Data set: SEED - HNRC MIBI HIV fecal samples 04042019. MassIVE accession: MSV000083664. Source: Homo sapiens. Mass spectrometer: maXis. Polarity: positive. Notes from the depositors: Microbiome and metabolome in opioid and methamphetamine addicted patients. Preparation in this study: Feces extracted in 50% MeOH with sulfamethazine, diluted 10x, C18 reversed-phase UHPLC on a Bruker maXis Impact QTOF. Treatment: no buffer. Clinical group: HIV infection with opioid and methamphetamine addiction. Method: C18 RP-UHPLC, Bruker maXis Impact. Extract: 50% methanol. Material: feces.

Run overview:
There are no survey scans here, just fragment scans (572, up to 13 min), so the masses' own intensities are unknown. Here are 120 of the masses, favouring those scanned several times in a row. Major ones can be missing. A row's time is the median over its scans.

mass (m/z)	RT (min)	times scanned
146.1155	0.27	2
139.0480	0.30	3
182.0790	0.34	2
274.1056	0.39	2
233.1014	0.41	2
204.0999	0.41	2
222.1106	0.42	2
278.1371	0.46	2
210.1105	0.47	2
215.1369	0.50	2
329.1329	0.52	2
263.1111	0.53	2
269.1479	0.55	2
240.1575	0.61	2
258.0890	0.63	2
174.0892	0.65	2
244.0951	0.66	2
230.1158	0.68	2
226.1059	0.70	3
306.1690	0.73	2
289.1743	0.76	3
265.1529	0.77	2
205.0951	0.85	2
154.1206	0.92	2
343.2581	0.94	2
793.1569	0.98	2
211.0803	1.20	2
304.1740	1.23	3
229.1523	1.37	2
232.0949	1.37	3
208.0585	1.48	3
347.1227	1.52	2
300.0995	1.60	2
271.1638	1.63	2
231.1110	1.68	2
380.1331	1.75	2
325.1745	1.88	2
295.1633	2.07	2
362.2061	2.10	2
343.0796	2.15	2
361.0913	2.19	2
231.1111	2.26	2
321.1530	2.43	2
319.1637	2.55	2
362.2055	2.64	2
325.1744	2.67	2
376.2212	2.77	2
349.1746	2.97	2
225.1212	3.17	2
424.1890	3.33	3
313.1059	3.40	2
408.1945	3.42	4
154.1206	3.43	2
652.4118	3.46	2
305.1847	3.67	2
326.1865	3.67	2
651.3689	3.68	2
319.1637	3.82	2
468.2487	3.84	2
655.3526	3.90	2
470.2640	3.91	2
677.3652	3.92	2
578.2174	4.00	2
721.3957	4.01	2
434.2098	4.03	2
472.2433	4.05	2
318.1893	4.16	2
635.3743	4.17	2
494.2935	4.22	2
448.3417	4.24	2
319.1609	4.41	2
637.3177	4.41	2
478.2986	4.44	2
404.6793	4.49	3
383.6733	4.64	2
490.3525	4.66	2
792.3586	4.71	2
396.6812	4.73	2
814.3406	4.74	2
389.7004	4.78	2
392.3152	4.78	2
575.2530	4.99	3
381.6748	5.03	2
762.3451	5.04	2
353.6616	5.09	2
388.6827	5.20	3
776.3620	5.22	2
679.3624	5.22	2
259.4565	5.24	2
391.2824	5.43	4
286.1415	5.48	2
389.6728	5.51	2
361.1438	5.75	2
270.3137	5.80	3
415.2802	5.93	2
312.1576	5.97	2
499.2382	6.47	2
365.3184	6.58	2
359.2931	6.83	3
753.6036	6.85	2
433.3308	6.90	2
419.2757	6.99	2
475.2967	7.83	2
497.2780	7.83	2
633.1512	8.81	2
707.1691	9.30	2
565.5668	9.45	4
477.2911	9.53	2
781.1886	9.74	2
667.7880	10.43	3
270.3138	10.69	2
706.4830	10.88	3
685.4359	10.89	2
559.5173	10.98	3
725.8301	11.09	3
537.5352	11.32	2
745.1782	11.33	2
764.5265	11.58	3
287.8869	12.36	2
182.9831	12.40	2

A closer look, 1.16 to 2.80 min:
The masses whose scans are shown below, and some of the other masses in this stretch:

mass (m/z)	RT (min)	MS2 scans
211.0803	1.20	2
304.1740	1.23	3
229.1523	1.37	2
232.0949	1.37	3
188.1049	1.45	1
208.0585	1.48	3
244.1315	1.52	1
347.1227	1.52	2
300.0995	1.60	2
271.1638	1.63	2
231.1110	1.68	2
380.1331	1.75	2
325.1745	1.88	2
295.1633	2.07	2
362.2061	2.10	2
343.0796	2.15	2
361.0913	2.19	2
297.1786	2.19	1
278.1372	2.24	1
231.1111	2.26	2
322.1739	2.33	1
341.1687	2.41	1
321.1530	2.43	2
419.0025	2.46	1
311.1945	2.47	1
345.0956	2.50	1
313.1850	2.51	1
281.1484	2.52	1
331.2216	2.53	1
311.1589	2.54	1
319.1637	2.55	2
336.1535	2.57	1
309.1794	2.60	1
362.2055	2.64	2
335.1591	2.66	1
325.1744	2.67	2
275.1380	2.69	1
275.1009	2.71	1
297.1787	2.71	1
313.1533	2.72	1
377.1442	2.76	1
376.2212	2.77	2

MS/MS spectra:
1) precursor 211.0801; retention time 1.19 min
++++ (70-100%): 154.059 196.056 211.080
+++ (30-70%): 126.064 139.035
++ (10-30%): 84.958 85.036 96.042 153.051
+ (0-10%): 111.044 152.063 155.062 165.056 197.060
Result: Tentatively 1,3,7-trimethyluric acid, Cn1c(=O)c2c(nc(O)n2C)n(C)c1=O or a related isomer (C8H10N4O3, [M+H]+). Estimated probability 0.70. Likely class: Imidazopyrimidines.
Structure candidates for C8H10N4O3 [M+H]+, most likely first:
  1,3,7-trimethyluric acid, Cn1c(=O)c2c(nc(O)n2C)n(C)c1=O: 0.30
  1,7,9-trimethyl-3H-purine-2,6,8-trione, Cn1c(=O)[nH]c2c(c1=O)n(C)c(=O)n2C: 0.09
  1,3,9-trimethyluric acid, Cn1c(=O)c2[nH]c(=O)n(C)c2n(C)c1=O: 0.06
  8-methoxy-3,7-dimethylpurine-2,6-dione, COc1nc2c(c(O)nc(=O)n2C)n1C (in silico): 0.04
  2-methoxy-1,7-dimethyl-9H-purine-6,8-dione, COc1nc2nc(O)n(C)c2c(=O)n1C (in silico): 0.04
  something else: 0.47
Assigned peaks:
  211.080 = precursor
  154.059 = C6H8N3O2+ loss of C2H3NO
  126.064 = C5H8N3O+ loss of C3H3NO2

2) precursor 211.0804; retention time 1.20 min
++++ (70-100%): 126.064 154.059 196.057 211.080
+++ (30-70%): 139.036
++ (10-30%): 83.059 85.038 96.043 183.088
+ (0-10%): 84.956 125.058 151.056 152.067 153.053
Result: Tentatively 1,3,7-trimethyluric acid, Cn1c(=O)c2c(nc(O)n2C)n(C)c1=O or a related isomer (C8H10N4O3, [M+H]+). Estimated probability 0.70.
Structure candidates for C8H10N4O3 [M+H]+, most likely first:
  1,3,7-trimethyluric acid, Cn1c(=O)c2c(nc(O)n2C)n(C)c1=O: 0.31
  1,7,9-trimethyl-3H-purine-2,6,8-trione, Cn1c(=O)[nH]c2c(c1=O)n(C)c(=O)n2C: 0.09
  1,3,9-trimethyluric acid, Cn1c(=O)c2[nH]c(=O)n(C)c2n(C)c1=O: 0.06
  8-methoxy-3,7-dimethylpurine-2,6-dione, COc1nc2c(c(O)nc(=O)n2C)n1C (in silico): 0.04
  2-methoxy-1,7-dimethyl-9H-purine-6,8-dione, COc1nc2nc(O)n(C)c2c(=O)n1C (in silico): 0.04
  something else: 0.46
Assigned peaks:
  211.080 = precursor
  154.059 = C6H8N3O2+ loss of C2H3NO
  126.064 = C5H8N3O+ loss of C3H3NO2
  96.043 = C5H6NO+
  85.038 = C3H5N2O+
  83.059 = C4H7N2+

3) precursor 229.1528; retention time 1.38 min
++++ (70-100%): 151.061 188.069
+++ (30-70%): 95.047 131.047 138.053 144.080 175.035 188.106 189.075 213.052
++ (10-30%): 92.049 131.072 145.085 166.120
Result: Unassigned.

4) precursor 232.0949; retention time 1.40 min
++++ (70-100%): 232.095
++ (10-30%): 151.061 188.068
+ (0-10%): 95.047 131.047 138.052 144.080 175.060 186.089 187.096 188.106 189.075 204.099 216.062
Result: Composition C13H14NO3+; not identified further. Estimated probability 0.99.
Assigned peaks:
  232.095 = precursor
  216.062 = C12H10NO3+ loss of CH4
  204.099 = C12H14NO2+ loss of CO
  188.106 = C12H14NO+ loss of CO2
  188.068 = C11H10NO2+ loss of C2H4O
  186.089 = C12H12NO+ loss of CH2O2
  144.080 = C10H10N+ loss of C3H4O3
  131.047 = C9H7O+
  95.047 = C6H7O+

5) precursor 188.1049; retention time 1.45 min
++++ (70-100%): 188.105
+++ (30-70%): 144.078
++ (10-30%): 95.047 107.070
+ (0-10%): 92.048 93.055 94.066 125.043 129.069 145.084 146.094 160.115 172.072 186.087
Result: Fragments with one fitting formula: 129.069 C10H9+, 92.048 C6H6N+.

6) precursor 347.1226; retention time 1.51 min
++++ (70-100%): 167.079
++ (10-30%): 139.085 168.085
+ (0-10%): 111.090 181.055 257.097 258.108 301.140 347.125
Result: Likely formula C17H18N2O6 ([M+H]+, ion C17H19N2O6+). This scan alone may not settle the call. Estimated probability 0.81.
Assigned peaks:
  167.079 = C8H11N2O2+
  139.085 = C7H11N2O+
  111.090 = C6H11N2+

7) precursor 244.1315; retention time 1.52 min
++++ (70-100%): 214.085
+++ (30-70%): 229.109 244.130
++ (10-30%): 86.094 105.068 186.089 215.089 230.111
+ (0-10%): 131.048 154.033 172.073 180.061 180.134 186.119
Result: Likely formula C15H17NO2 ([M+H]+, ion C15H18NO2+). Estimated probability 0.88.
Structure candidates for C15H17NO2 [M+H]+, most likely first:
  5,8-dimethoxy-1,2,3,4-tetrahydroacridine, COc1ccc(OC)c2nc3c(cc12)CCCC3: 0.12
  something else: 0.88
Assigned peaks:
  244.130 = precursor
  214.085 = C13H12NO2+ loss of C2H6
  186.089 = C12H12NO+ loss of C3H6O
  172.073 = C11H10NO+ loss of C4H8O
  131.048 = C9H7O+
  105.068 = C8H9+
  86.094 = C5H12N+

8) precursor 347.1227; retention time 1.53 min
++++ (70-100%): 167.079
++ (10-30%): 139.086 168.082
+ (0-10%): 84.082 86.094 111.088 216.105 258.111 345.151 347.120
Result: Likely formula C17H18N2O6 ([M+H]+, ion C17H19N2O6+). Estimated probability 0.85.
Assigned peaks:
  347.120 = precursor
  258.111 = C15H16NO3+ loss of C2H3NO3
  167.079 = C8H11N2O2+
  139.086 = C7H11N2O+

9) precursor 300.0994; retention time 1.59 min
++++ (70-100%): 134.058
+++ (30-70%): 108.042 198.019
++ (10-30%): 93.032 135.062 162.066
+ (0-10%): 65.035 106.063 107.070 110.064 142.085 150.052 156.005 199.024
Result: Likely formula C12H17N3O4S ([M+H]+, ion C12H18N3O4S+). Estimated probability 0.90.
Assigned peaks:
  198.019 = C8H8NO3S+
  142.085 = C7H12NO2+
  134.058 = C8H8NO+
  107.070 = C4H11O3+
  106.063 = C7H8N+
  93.032 = C6H5O+

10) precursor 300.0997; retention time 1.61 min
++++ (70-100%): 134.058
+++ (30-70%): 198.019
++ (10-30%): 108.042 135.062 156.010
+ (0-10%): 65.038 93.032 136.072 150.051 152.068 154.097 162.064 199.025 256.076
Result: Likely formula C12H17N3O4S ([M+H]+, ion C12H18N3O4S+). Estimated probability 0.90. Likely class: Benzene and substituted derivatives.
Assigned peaks:
  198.019 = C8H8NO3S+
  162.064 = C8H8N3O+
  156.010 = C6H6NO2S+
  150.051 = C3H8N3O4+
  134.058 = C8H8NO+
  108.042 = C6H6NO+
  93.032 = C6H5O+
  65.038 = C5H5+

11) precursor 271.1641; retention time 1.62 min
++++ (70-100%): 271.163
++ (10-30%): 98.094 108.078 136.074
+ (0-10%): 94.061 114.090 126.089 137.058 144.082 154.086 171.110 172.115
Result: Tentative composition C13H23N2O4+. This scan alone may not settle the call. Estimated probability 0.80.
Assigned peaks:
  271.163 = precursor
  171.110 = C8H15N2O2+
  154.086 = C8H12NO2+
  137.058 = C8H9O2+
  136.074 = C8H10NO+
  126.089 = C7H12NO+
  114.090 = C6H12NO+

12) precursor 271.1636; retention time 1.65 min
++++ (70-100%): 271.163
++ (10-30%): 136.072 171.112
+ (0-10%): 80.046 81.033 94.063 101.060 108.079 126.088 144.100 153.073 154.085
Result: Likely formula C13H22N2O4 ([M+H]+, ion C13H23N2O4+). This scan alone may not settle the call. Estimated probability 0.73.
Assigned peaks:
  271.163 = precursor
  171.112 = C8H15N2O2+
  154.085 = C8H12NO2+
  144.100 = C7H14NO2+
  108.079 = C7H10N+
  101.060 = C5H9O2+
  81.033 = C5H5O+

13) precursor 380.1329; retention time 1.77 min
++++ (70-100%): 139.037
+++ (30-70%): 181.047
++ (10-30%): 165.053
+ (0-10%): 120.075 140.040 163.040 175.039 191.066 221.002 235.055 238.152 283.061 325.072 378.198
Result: Likely formula C18H18O8 ([M+NH4]+, ion C18H22NO8+). Estimated probability 0.96.
Assigned peaks:
  181.047 = C9H9O4+
  165.053 = C9H9O3+
  139.037 = C7H7O3+

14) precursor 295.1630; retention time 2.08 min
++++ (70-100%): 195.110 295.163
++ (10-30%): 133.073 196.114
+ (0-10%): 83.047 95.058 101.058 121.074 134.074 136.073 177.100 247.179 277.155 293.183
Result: Composition C15H23N2O4+; not identified further. Estimated probability 1.00.
Assigned peaks:
  295.163 = precursor
  195.110 = C10H15N2O2+
  177.100 = C10H13N2O+
  101.058 = C5H9O2+
  95.058 = C5H7N2+
  83.047 = C5H7O+

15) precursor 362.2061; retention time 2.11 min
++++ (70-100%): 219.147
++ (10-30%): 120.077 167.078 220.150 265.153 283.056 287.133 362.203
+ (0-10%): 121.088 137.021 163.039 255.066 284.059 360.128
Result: Likely formula C19H27N3O4 ([M+H]+, ion C19H28N3O4+). Estimated probability 0.82.
Assigned peaks:
  362.203 = precursor
  265.153 = C14H21N2O3+ loss of C5H7NO
  219.147 = C13H19N2O+
  137.021 = C7H5O3+

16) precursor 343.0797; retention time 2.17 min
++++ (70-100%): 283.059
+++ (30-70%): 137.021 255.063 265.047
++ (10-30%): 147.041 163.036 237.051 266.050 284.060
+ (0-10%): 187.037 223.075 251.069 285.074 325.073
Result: Composition C18H15O7+; not identified further. Estimated probability 0.97.
Assigned peaks:
  285.074 = C16H13O5+ loss of C2H2O2
  283.059 = C16H11O5+ loss of C2H4O2
  265.047 = C16H9O4+ loss of C2H6O3
  255.063 = C15H11O4+ loss of C3H4O3
  251.069 = C16H11O3+ loss of C2H4O4
  237.051 = C15H9O3+
  187.037 = C11H7O3+
  137.021 = C7H5O3+

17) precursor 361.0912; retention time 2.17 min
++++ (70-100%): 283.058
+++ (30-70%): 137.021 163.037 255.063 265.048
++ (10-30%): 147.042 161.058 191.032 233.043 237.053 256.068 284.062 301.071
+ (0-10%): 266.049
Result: Composition C18H17O8+; not identified further. Estimated probability 0.99.
Assigned peaks:
  283.058 = C16H11O5+ loss of C2H6O3
  265.048 = C16H9O4+
  255.063 = C15H11O4+
  237.053 = C15H9O3+
  233.043 = C12H9O5+
  191.032 = C10H7O4+
  163.037 = C9H7O3+
  161.058 = C10H9O2+
  147.042 = C9H7O2+
  137.021 = C7H5O3+

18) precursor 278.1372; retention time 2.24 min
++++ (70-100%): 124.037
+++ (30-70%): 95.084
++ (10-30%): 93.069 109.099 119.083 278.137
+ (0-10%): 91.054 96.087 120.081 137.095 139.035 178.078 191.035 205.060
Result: Composition C15H20NO4+; not identified further. Estimated probability 0.95.
Assigned peaks:
  278.137 = precursor
  137.095 = C9H13O+
  124.037 = C6H6NO2+
  119.083 = C9H11+
  109.099 = C8H13+
  95.084 = C7H11+
  93.069 = C7H9+
  91.054 = C7H7+

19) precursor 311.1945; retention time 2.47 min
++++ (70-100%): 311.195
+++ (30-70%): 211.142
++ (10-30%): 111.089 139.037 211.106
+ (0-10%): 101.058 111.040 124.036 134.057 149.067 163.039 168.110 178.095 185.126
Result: Not annotated.

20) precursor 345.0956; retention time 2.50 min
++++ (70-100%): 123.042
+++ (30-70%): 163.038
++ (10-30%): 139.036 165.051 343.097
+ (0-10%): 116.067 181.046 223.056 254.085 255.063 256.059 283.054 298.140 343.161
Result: Likely formula C18H16O7 ([M+H]+, ion C18H17O7+). Estimated probability 0.73.
Assigned peaks:
  255.063 = C15H11O4+ loss of C3H6O3
  223.056 = C11H11O5+
  163.038 = C9H7O3+
  139.036 = C7H7O3+
  123.042 = C7H7O2+

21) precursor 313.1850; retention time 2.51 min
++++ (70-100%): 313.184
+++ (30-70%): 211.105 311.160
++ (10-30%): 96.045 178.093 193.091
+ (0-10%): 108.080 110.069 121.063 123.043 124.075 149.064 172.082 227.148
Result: Fragments with one fitting formula: 124.075 C7H10NO+, 108.080 C7H10N+.

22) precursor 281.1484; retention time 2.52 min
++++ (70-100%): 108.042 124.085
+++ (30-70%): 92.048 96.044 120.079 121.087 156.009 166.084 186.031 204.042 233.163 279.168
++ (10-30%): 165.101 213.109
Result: Fragments with one fitting formula: 92.048 C6H6N+.

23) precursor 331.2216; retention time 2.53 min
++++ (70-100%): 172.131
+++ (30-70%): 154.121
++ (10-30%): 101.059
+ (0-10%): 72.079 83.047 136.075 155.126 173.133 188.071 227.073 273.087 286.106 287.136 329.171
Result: Likely formula C16H30N2O5 ([M+H]+, ion C16H31N2O5+). Estimated probability 0.93. Likely class: Carboxylic acids and derivatives.
Assigned peaks:
  172.131 = C9H18NO2+
  154.121 = C9H16NO+
  136.075 = C8H10NO+
  101.059 = C5H9O2+
  72.079 = C4H10N+

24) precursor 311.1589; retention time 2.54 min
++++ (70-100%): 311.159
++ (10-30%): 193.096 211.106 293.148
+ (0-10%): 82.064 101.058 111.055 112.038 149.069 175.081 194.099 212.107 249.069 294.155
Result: Tentative composition C15H23N2O5+. Estimated probability 0.68.
Structure candidates for C15H22N2O5 [M+H]+, most likely first:
  5-[[3-(4-carboxybutoxy)-2-pyridinyl]amino]pentanoic acid, O=C(O)CCCCNc1ncccc1OCCCCC(=O)O: 0.31
  O=C(O)CCCCN(CCCCC(=O)O)c1ncccc1O (in silico): 0.03
  something else: 0.66
Assigned peaks:
  311.159 = precursor
  293.148 = C15H21N2O4+ loss of H2O
  211.106 = C10H15N2O3+
  193.096 = C10H13N2O2+
  149.069 = C8H9N2O+
  112.038 = C5H6NO2+
  111.055 = C5H7N2O+
  101.058 = C5H9O2+
  82.064 = C5H8N+

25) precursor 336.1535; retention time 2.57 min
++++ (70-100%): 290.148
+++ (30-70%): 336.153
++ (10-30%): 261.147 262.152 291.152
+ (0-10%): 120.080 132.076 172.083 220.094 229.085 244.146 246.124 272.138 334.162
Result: Precursor loses CH2O2 to 290.148, C2H2O3 to 262.152. Tentative formulas, best first: C16H22N3O5+, score 0.66. If right, neutral C16H21N3O5, [M+H]+. Under C16H22N3O5+: assigned ions: 290.148 C15H20N3O3+, 272.138 C15H18N3O2+, 262.152 C14H20N3O2+, 229.085 C14H13O3+.

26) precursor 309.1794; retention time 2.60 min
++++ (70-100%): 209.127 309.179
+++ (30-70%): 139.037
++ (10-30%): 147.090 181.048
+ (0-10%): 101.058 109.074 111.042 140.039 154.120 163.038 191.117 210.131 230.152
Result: Tentative formulas, best first: C16H25N2O4+, score 0.35.

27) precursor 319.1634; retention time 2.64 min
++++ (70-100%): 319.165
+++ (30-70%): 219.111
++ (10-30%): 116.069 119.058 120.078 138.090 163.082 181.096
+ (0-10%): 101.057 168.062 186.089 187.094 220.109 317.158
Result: Tentative composition C17H23N2O4+. This scan alone may not settle the call. Estimated probability 0.72.
Assigned peaks:
  220.109 = C16H14N+
  219.111 = C12H15N2O2+
  187.094 = C9H15O4+
  186.089 = C12H12NO+
  181.096 = C9H13N2O2+
  138.090 = C8H12NO+
  120.078 = C8H10N+
  119.058 = C7H7N2+
  116.069 = C5H10NO2+
  101.057 = C5H9O2+

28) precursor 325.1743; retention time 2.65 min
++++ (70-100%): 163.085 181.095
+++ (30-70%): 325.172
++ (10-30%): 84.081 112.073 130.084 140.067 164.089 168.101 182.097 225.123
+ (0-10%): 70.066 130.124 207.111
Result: Tentative composition C16H25N2O5+. This scan alone may not settle the call. Estimated probability 0.89.
Assigned peaks:
  325.172 = precursor
  225.123 = C11H17N2O3+
  207.111 = C11H15N2O2+
  181.095 = C9H13N2O2+
  168.101 = C9H14NO2+
  163.085 = C9H11N2O+
  84.081 = C5H10N+
  70.066 = C4H8N+

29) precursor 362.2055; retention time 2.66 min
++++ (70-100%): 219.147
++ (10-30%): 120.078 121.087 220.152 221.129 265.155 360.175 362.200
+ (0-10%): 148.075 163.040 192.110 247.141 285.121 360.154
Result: Likely formula C19H27N3O4 ([M+H]+, ion C19H28N3O4+). This scan alone may not settle the call. Estimated probability 0.89.
Structure candidates for C19H27N3O4 [M+H]+, most likely first:
  Phe-Val-Pro, CC(C)C(NC(=O)C(N)Cc1ccccc1)C(=O)N1CCCC1C(=O)O: 0.44
  Val-Phe-Pro, CC(C)C(N)C(=O)NC(Cc1ccccc1)C(=O)N1CCCC1C(=O)O: 0.03
  something else: 0.53
Assigned peaks:
  362.200 = precursor
  285.121 = C16H17N2O3+
  247.141 = C14H19N2O2+
  221.129 = C17H17+
  219.147 = C13H19N2O+
  192.110 = C10H14N3O+
  148.075 = C9H10NO+
  120.078 = C8H10N+

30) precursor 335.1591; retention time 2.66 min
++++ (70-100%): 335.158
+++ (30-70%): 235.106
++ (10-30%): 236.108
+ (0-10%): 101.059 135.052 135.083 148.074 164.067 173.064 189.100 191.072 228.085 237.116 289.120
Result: Tentative composition C17H23N2O5+. This scan alone may not settle the call. Estimated probability 0.77.
Assigned peaks:
  335.158 = precursor
  235.106 = C12H15N2O3+
  228.085 = C10H14NO5+
  189.100 = C11H13N2O+
  148.074 = C9H10NO+
  101.059 = C5H9O2+

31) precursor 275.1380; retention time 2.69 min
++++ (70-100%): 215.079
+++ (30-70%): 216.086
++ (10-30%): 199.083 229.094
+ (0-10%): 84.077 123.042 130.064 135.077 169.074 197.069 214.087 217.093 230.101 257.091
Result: C15H19N2O3+ fits the precursor's mass; [M+H]+ of C15H18N2O3. Structure not assigned.
Assigned peaks:
  229.094 = C13H13N2O2+ loss of C2H6O
  215.079 = C12H11N2O2+ loss of C3H8O
  199.083 = C12H11N2O+ loss of C3H8O2
  197.069 = C12H9N2O+
  169.074 = C11H9N2+
  130.064 = C9H8N+

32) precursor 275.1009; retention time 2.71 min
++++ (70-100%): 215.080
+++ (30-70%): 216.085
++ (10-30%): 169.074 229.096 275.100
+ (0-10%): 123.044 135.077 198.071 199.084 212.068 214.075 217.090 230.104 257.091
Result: Likely formula C14H14N2O4 ([M+H]+, ion C14H15N2O4+). Estimated probability 0.78.
Assigned peaks:
  275.100 = precursor
  257.091 = C14H13N2O3+ loss of H2O
  229.096 = C13H13N2O2+ loss of CH2O2
  215.080 = C12H11N2O2+ loss of C2H4O2
  199.084 = C12H11N2O+ loss of C2H4O3
  169.074 = C11H9N2+

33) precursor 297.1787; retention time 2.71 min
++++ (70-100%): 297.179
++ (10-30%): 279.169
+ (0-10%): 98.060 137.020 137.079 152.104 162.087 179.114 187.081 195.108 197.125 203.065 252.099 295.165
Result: Tentative composition C15H25N2O4+. This scan alone may not settle the call. Estimated probability 0.76.
Assigned peaks:
  297.179 = precursor
  279.169 = C15H23N2O3+ loss of H2O
  197.125 = C10H17N2O2+
  152.104 = C9H14NO+
  137.079 = C5H13O4+
  98.060 = C5H8NO+

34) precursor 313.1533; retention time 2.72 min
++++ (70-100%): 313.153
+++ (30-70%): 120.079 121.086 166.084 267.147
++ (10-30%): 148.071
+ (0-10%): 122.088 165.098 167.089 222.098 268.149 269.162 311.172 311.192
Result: Likely formula C18H20N2O3 ([M+H]+, ion C18H21N2O3+). Estimated probability 0.93.
Structure candidates for C18H20N2O3 [M+H]+, most likely first:
  Phe-Phe, NC(Cc1ccccc1)C(=O)NC(Cc1ccccc1)C(=O)O: 0.27
  something else: 0.73
Assigned peaks:
  313.153 = precursor
  269.162 = C17H21N2O+ loss of CO2
  267.147 = C17H19N2O+ loss of CH2O2
  166.084 = C9H12NO2+
  120.079 = C8H10N+

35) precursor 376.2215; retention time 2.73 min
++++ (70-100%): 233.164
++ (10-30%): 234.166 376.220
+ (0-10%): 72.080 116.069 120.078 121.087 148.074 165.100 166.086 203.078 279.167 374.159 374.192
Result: Tentative composition C20H30N3O4+. This ion alone may not settle the call. Estimated probability 0.76.
Assigned peaks:
  376.220 = precursor
  279.167 = C15H23N2O3+ loss of C5H7NO
  233.164 = C14H21N2O+
  166.086 = C9H12NO2+
  148.074 = C9H10NO+

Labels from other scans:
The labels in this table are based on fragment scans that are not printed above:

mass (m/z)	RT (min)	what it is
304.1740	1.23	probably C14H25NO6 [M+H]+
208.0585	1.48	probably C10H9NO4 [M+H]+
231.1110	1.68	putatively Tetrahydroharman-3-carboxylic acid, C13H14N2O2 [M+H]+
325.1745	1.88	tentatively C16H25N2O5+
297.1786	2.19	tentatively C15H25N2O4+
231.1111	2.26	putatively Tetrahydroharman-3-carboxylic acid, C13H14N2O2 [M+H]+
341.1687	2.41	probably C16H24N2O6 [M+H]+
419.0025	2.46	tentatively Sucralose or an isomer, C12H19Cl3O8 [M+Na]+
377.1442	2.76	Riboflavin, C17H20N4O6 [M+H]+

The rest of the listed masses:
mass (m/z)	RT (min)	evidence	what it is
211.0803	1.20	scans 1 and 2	tentatively 1,3,7-trimethyluric acid or an isomer, C8H10N4O3 [M+H]+
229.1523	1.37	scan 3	unknown
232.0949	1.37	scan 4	C13H14NO3+
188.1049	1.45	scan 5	unknown
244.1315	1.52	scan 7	probably C15H17NO2 [M+H]+
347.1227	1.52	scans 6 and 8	probably C17H18N2O6 [M+H]+
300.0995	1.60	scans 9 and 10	probably C12H17N3O4S [M+H]+
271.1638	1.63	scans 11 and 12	probably C13H22N2O4 [M+H]+
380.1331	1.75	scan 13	probably C18H18O8 [M+NH4]+
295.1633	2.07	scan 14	C15H23N2O4+
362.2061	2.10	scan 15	probably C19H27N3O4 [M+H]+
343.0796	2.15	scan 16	C18H15O7+
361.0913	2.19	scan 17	C18H17O8+
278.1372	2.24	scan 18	C15H20NO4+
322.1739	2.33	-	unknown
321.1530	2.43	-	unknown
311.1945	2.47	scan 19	unknown
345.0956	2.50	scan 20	probably C18H16O7 [M+H]+
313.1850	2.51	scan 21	unknown
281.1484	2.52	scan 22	unknown
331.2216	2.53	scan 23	probably C16H30N2O5 [M+H]+
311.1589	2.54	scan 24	tentatively C15H23N2O5+
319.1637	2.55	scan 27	tentatively C17H23N2O4+
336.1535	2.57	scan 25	unknown
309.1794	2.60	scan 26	unknown
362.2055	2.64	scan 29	probably C19H27N3O4 [M+H]+
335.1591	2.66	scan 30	tentatively C17H23N2O5+
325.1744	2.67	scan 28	tentatively C16H25N2O5+
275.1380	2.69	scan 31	probably C15H18N2O3 [M+H]+
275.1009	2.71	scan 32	probably C14H14N2O4 [M+H]+
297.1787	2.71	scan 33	tentatively C15H25N2O4+
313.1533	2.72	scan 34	probably C18H20N2O3 [M+H]+
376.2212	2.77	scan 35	tentatively C20H30N3O4+